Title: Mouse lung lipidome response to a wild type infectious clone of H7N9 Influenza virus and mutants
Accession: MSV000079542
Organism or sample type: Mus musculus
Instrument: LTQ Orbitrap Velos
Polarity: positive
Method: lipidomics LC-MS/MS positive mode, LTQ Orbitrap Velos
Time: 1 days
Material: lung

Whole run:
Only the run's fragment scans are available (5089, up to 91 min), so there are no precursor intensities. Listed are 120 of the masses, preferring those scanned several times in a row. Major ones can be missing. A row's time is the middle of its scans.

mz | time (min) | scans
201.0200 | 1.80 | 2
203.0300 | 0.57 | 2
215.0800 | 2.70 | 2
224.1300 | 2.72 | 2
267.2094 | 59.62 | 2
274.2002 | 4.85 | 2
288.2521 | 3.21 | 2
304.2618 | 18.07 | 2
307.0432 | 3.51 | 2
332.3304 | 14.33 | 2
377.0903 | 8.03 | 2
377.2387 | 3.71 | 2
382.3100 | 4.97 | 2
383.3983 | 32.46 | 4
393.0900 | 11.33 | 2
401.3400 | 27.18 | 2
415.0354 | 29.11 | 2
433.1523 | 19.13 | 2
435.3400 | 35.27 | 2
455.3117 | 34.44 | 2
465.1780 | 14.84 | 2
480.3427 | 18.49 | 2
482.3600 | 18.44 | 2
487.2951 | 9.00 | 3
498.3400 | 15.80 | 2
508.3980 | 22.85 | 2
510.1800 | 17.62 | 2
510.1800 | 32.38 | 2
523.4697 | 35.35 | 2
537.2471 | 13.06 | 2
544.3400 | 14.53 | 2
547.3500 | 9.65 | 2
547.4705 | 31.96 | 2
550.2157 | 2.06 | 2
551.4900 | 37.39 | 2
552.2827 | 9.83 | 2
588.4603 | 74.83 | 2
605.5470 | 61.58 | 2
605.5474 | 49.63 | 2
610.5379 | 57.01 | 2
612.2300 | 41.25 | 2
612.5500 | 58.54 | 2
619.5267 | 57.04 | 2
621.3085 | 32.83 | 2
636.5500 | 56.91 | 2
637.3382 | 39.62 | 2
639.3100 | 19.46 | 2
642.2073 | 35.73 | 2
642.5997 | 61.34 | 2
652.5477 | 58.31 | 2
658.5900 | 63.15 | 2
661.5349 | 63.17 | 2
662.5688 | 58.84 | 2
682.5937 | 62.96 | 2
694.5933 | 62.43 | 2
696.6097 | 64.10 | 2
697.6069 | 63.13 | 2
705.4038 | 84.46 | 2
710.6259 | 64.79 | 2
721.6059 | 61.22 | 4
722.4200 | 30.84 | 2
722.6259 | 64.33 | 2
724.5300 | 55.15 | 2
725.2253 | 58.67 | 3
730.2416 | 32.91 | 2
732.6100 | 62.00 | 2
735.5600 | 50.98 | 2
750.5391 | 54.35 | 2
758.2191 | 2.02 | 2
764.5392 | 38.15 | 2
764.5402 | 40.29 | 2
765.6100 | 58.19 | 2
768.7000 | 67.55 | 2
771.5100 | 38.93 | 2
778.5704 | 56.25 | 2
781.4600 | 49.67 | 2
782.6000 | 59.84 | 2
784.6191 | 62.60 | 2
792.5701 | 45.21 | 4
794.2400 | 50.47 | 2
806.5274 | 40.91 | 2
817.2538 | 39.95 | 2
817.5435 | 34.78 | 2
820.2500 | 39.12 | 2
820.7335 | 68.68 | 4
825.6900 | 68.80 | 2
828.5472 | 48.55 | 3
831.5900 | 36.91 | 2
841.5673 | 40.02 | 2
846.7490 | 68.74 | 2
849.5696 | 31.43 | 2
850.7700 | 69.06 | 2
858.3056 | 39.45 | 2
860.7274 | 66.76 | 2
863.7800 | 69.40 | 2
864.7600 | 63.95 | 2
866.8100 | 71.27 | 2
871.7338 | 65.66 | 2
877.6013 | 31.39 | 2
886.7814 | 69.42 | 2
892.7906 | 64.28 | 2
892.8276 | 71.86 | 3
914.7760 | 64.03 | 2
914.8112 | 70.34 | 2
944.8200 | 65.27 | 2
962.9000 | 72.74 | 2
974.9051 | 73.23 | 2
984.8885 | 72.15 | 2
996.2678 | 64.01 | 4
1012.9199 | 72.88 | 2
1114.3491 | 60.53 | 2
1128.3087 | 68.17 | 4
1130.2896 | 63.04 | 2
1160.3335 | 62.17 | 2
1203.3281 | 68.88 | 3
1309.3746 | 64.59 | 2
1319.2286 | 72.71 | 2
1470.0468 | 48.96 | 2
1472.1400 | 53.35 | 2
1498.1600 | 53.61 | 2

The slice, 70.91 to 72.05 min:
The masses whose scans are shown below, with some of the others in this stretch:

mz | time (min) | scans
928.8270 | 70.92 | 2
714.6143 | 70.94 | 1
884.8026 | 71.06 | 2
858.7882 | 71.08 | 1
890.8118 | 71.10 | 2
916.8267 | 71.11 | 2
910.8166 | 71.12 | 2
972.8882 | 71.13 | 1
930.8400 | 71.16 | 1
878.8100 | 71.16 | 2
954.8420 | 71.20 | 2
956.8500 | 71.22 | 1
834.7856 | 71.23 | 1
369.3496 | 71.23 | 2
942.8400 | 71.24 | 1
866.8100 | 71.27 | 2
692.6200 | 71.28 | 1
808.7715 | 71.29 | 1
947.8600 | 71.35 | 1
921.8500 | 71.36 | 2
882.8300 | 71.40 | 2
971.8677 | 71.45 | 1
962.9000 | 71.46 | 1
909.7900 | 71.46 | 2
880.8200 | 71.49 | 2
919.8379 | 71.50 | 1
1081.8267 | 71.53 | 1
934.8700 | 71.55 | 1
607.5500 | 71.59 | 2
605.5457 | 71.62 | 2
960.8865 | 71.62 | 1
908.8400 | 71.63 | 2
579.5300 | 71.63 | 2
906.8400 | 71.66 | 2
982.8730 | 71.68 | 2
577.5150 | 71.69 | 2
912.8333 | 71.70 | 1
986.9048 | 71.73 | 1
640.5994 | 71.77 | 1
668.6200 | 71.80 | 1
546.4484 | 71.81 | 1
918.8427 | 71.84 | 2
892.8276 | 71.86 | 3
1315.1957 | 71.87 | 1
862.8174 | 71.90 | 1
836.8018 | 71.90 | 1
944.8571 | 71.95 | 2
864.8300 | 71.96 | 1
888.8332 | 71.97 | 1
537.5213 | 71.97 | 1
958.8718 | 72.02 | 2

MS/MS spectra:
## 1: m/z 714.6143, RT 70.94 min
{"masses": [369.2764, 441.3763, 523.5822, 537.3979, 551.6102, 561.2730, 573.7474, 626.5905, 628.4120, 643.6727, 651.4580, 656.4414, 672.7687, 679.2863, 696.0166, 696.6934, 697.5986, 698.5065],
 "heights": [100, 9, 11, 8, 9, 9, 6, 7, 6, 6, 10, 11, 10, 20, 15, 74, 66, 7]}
A weak lead: CE 22:6, C49H76O2, [M+NH4]+.

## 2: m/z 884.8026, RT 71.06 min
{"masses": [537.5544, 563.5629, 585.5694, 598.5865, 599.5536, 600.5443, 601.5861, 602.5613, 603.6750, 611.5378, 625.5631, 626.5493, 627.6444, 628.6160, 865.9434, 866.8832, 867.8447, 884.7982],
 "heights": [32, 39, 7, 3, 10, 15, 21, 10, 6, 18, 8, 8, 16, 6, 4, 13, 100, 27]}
Best ion formula, uncertain: C57H106NO5+. This scan alone may not settle the call.

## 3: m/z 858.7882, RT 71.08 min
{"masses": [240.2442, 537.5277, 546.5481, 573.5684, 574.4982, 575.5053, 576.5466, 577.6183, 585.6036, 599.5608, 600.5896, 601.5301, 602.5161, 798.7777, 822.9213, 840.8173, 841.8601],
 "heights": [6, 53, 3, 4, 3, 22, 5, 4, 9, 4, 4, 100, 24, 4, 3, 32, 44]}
Best ion formula, uncertain: C55H104NO5+. This scan alone may not settle the call. Some main peaks are unassigned, so the spectrum may be mixed.

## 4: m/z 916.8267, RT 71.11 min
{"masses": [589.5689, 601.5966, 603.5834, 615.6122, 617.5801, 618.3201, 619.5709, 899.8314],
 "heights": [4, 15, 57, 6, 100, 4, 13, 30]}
Best ion formula, uncertain: C58H110NO6+. This scan alone may not settle the call.

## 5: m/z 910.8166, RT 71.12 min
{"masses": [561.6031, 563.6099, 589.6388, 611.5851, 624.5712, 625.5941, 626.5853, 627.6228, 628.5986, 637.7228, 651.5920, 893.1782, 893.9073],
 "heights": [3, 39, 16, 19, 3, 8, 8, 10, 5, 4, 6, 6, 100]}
Best ion formula, uncertain: C59H108NO5+. This scan alone may not settle the call.

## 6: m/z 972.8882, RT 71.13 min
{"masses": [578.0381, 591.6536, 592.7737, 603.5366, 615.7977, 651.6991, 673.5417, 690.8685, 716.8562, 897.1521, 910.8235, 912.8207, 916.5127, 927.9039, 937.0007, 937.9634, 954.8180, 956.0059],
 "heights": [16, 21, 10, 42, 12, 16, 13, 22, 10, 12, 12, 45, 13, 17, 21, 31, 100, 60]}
Best ion formula, uncertain: C62H118NO6+.

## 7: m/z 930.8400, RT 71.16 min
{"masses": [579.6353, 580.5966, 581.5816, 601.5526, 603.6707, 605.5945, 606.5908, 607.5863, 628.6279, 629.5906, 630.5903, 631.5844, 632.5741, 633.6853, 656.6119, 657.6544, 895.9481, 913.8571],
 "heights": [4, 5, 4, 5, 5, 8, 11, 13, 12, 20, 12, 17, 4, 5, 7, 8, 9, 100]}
Best ion formula, uncertain: C59H112NO6+. This scan alone may not settle the call. Some main peaks are unassigned, so the spectrum may be mixed.

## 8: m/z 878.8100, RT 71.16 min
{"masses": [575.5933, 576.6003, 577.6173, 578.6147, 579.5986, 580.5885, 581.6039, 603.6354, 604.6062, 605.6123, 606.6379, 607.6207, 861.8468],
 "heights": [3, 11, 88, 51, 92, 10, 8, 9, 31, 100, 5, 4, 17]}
Composition C55H108NO6+; not identified further. This scan alone may not settle the call.

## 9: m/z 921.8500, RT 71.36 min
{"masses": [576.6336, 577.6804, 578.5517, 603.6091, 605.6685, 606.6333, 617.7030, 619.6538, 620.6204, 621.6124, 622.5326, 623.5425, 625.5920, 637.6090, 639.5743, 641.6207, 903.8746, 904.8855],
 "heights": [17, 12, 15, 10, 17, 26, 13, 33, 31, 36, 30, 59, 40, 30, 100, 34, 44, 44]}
Best ion formula, uncertain: C57H113N2O6+. Another ion of the same compound would help confirm this.

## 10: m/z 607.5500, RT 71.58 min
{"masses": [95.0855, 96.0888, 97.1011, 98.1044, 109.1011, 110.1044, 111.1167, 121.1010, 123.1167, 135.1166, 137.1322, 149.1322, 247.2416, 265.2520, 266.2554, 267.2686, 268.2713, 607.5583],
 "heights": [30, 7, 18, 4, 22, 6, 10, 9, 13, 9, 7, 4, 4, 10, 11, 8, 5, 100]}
By mass alone: 149.1322 C11H17+, 137.1322 C10H17+, 135.1166 C10H15+, 123.1167 C9H15+, 121.1010 C9H13+, 111.1167 C8H15+, 109.1011 C8H13+, 97.1011 C7H13+, 95.0855 C7H11+. No confident formula. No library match.

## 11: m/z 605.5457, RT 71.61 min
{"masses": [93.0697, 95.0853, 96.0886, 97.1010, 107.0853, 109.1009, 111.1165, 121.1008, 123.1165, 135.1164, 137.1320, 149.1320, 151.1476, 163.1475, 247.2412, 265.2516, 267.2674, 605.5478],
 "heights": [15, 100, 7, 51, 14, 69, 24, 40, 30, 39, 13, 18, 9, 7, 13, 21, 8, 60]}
Composition C39H73O4+; not identified further.
Annotated peaks: 93.0697: C7H9+; 95.0853: C7H11+; 97.1010: C7H13+; 107.0853: C8H11+; 109.1009: C8H13+; 111.1165: C8H15+; 121.1008: C9H13+; 123.1165: C9H15+; 135.1164: C10H15+; 137.1320: C10H17+; 149.1320: C11H17+; 151.1476: C11H19+; 163.1475: C12H19+; 247.2412: C18H31+; 265.2516: C18H33O+; 267.2674: C18H35O+; 605.5478: C39H73O4+ precursor

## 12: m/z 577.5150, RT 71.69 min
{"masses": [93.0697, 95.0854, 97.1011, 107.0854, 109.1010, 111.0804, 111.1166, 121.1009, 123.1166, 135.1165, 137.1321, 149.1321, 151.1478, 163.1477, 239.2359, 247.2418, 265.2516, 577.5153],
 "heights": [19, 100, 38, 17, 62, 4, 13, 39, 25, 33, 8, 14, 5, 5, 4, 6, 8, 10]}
Composition C37H69O4+; not identified further.
Annotated peaks: 93.0697: C7H9+; 95.0854: C7H11+; 97.1011: C7H13+; 107.0854: C8H11+; 109.1010: C8H13+; 111.0804: C7H11O+; 111.1166: C8H15+; 121.1009: C9H13+; 123.1166: C9H15+; 135.1165: C10H15+; 137.1321: C10H17+; 149.1321: C11H17+; 151.1478: C11H19+; 163.1477: C12H19+; 239.2359: C16H31O+; 247.2418: C18H31+; 265.2516: C18H33O+; 577.5153: C37H69O4+ precursor

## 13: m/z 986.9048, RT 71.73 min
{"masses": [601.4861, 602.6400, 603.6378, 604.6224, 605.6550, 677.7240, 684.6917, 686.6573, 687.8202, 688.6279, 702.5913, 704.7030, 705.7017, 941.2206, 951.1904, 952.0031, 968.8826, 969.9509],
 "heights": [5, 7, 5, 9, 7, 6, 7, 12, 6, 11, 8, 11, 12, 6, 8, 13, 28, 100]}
Best ion formula, uncertain: C63H120NO6+.

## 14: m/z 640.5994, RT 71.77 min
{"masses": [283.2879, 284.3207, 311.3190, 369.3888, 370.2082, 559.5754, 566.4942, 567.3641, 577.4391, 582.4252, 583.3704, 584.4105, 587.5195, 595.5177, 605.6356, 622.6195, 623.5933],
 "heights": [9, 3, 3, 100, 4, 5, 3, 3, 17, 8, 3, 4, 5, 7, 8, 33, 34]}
Best ion formula, uncertain: C43H78NO2+. This scan alone may not settle the call. Some main peaks are unassigned, so the spectrum may be mixed.

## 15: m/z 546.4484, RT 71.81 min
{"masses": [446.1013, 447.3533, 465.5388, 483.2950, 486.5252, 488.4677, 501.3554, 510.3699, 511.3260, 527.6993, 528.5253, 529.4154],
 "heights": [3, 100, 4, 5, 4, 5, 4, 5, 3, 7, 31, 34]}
Best ion formula, uncertain: C34H60NO4+. This scan alone may not settle the call.

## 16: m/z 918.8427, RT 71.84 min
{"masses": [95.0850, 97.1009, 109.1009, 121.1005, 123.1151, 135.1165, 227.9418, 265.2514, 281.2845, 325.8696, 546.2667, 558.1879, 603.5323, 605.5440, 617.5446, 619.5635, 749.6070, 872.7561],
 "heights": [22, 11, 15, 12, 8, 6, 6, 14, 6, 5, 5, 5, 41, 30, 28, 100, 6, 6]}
[M+NH4]+ of TG 55:2, C58H108O6 (rule-based lipid annotation).
Annotated peaks: 95.0850: C7H11+; 97.1009: C7H13+; 109.1009: C8H13+; 121.1005: C9H13+; 135.1165: C10H15+; 265.2514: C18H33O+; 603.5323: C39H71O4+; 619.5635: C40H75O4+

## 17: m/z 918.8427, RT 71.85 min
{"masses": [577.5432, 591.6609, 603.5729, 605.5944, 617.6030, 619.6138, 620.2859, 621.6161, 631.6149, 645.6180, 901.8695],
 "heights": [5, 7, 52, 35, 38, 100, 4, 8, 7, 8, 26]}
Best ion formula, uncertain: C58H112NO6+. This scan alone may not settle the call.

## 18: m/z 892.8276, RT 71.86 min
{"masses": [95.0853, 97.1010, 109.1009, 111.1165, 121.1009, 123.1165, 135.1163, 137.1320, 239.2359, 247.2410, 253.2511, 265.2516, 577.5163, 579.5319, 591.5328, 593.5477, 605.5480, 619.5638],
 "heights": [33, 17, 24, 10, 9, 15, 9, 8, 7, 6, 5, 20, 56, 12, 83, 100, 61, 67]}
Lipid: TG 53:1 (C56H106O6, [M+NH4]+). Only the total of carbons and double bonds is known.
Annotated peaks: 95.0853: C7H11+; 97.1010: C7H13+; 109.1009: C8H13+; 111.1165: C8H15+; 121.1009: C9H13+; 123.1165: C9H15+; 135.1163: C10H15+; 137.1320: C10H17+; 239.2359: C16H31O+; 247.2410: C18H31+; 253.2511: C17H33O+; 265.2516: C18H33O+; 577.5163: C37H69O4+; 579.5319: C37H71O4+; 591.5328: C38H71O4+; 593.5477: C38H73O4+; 605.5480: C39H73O4+; 619.5638: C40H75O4+

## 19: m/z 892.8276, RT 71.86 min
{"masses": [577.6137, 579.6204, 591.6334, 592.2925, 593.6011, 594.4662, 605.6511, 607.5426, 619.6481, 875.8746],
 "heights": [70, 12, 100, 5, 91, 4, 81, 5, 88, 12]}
Best ion formula, uncertain: C56H110NO6+.

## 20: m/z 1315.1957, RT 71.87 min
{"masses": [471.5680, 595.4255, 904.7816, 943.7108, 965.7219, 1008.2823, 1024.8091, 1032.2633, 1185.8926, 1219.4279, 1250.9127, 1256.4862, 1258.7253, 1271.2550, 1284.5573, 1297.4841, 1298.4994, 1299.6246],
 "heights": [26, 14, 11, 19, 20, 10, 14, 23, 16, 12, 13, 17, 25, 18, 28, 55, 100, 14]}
Best ion formula, uncertain: C90H156NO4+. Another ion of the same compound would help confirm this. Some main peaks are unassigned, so the spectrum may be mixed.

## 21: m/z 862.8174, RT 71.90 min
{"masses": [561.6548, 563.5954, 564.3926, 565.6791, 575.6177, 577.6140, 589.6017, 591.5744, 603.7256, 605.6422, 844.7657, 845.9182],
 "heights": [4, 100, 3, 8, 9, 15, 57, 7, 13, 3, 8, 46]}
Best ion formula, uncertain: C55H108NO5+. This scan alone may not settle the call.

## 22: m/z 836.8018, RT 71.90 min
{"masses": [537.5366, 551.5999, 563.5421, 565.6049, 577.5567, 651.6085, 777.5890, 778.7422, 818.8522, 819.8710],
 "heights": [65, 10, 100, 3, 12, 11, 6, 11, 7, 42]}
Best ion formula, uncertain: C53H106NO5+.

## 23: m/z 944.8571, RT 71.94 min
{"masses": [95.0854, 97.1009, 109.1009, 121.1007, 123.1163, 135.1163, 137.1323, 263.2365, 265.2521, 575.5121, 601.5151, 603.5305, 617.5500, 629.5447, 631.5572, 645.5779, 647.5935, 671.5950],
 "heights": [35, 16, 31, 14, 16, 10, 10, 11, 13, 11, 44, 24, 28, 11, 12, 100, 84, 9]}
Level 3: TG 57:3 | C60H110O6 | [M+NH4]+. Only the total of carbons and double bonds is known.
Annotated peaks: 95.0854: C7H11+; 97.1009: C7H13+; 109.1009: C8H13+; 121.1007: C9H13+; 123.1163: C9H15+; 135.1163: C10H15+; 137.1323: C10H17+; 263.2365: C18H31O+; 265.2521: C18H33O+; 601.5151: C39H69O4+; 603.5305: C39H71O4+; 617.5500: C40H73O4+; 645.5779: C42H77O4+; 647.5935: C42H79O4+; 671.5950: C44H79O4+

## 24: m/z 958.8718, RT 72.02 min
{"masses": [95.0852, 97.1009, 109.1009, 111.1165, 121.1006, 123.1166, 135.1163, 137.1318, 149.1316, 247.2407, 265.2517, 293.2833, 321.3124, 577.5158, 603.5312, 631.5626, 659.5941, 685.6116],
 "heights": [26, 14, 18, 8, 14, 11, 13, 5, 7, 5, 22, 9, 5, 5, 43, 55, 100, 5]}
Lipid: TG 58:3 (C61H112O6, [M+NH4]+). Only the total of carbons and double bonds is known.
Annotated peaks: 95.0852: C7H11+; 97.1009: C7H13+; 109.1009: C8H13+; 111.1165: C8H15+; 121.1006: C9H13+; 123.1166: C9H15+; 135.1163: C10H15+; 137.1318: C10H17+; 149.1316: C11H17+; 247.2407: C18H31+; 265.2517: C18H33O+; 293.2833: C20H37O+; 577.5158: C37H69O4+; 603.5312: C39H71O4+; 631.5626: C41H75O4+; 659.5941: C43H79O4+; 685.6116: C45H81O4+

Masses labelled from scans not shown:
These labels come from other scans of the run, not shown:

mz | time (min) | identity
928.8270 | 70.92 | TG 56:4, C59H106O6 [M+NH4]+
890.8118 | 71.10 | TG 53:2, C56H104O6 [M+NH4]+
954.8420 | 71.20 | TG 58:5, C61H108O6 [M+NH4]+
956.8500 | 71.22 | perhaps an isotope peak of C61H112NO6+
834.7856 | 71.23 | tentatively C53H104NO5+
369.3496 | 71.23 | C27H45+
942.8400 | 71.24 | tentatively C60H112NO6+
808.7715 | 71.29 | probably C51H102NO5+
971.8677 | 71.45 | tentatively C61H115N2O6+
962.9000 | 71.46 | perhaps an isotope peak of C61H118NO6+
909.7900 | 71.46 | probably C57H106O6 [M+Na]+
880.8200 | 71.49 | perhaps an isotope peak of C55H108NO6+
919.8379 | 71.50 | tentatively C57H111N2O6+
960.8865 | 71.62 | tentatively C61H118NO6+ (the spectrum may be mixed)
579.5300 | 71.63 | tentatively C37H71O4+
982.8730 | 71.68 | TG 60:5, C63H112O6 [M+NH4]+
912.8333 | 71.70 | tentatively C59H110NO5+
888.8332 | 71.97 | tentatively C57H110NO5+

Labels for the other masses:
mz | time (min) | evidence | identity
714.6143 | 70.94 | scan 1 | tentatively CE 22:6, C49H76O2 [M+NH4]+
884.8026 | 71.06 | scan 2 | tentatively C57H106NO5+
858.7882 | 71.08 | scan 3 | tentatively C55H104NO5+ (the spectrum may be mixed)
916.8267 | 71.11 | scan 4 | tentatively C58H110NO6+
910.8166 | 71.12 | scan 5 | tentatively C59H108NO5+
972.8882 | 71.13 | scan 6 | tentatively C62H118NO6+
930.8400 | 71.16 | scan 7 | tentatively C59H112NO6+ (the spectrum may be mixed)
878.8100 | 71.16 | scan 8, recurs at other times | probably C55H108NO6+ (perhaps background, or a peak's tail)
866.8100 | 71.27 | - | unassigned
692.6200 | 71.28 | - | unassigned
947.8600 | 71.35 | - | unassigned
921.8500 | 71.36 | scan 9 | tentatively C57H113N2O6+
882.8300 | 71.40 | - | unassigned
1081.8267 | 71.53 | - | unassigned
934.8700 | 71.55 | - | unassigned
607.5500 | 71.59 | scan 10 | unassigned
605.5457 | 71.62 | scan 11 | C39H73O4+
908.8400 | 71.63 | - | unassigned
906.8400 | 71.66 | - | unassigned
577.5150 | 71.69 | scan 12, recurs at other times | C37H69O4+ (perhaps background, or a peak's tail)
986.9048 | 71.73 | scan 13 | tentatively C63H120NO6+
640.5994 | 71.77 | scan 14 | tentatively C43H78NO2+ (the spectrum may be mixed)
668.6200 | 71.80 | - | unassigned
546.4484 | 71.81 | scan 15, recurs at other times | tentatively C34H60NO4+ (perhaps background, or a peak's tail)
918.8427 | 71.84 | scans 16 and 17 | TG 55:2, C58H108O6 [M+NH4]+
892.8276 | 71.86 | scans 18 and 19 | TG 53:1, C56H106O6 [M+NH4]+
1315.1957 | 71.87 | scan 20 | tentatively C90H156NO4+ (the spectrum may be mixed)
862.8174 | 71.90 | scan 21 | tentatively C55H108NO5+
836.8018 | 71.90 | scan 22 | tentatively C53H106NO5+
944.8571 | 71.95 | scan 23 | TG 57:3, C60H110O6 [M+NH4]+
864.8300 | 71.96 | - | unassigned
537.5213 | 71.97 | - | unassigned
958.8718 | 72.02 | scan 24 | TG 58:3, C61H112O6 [M+NH4]+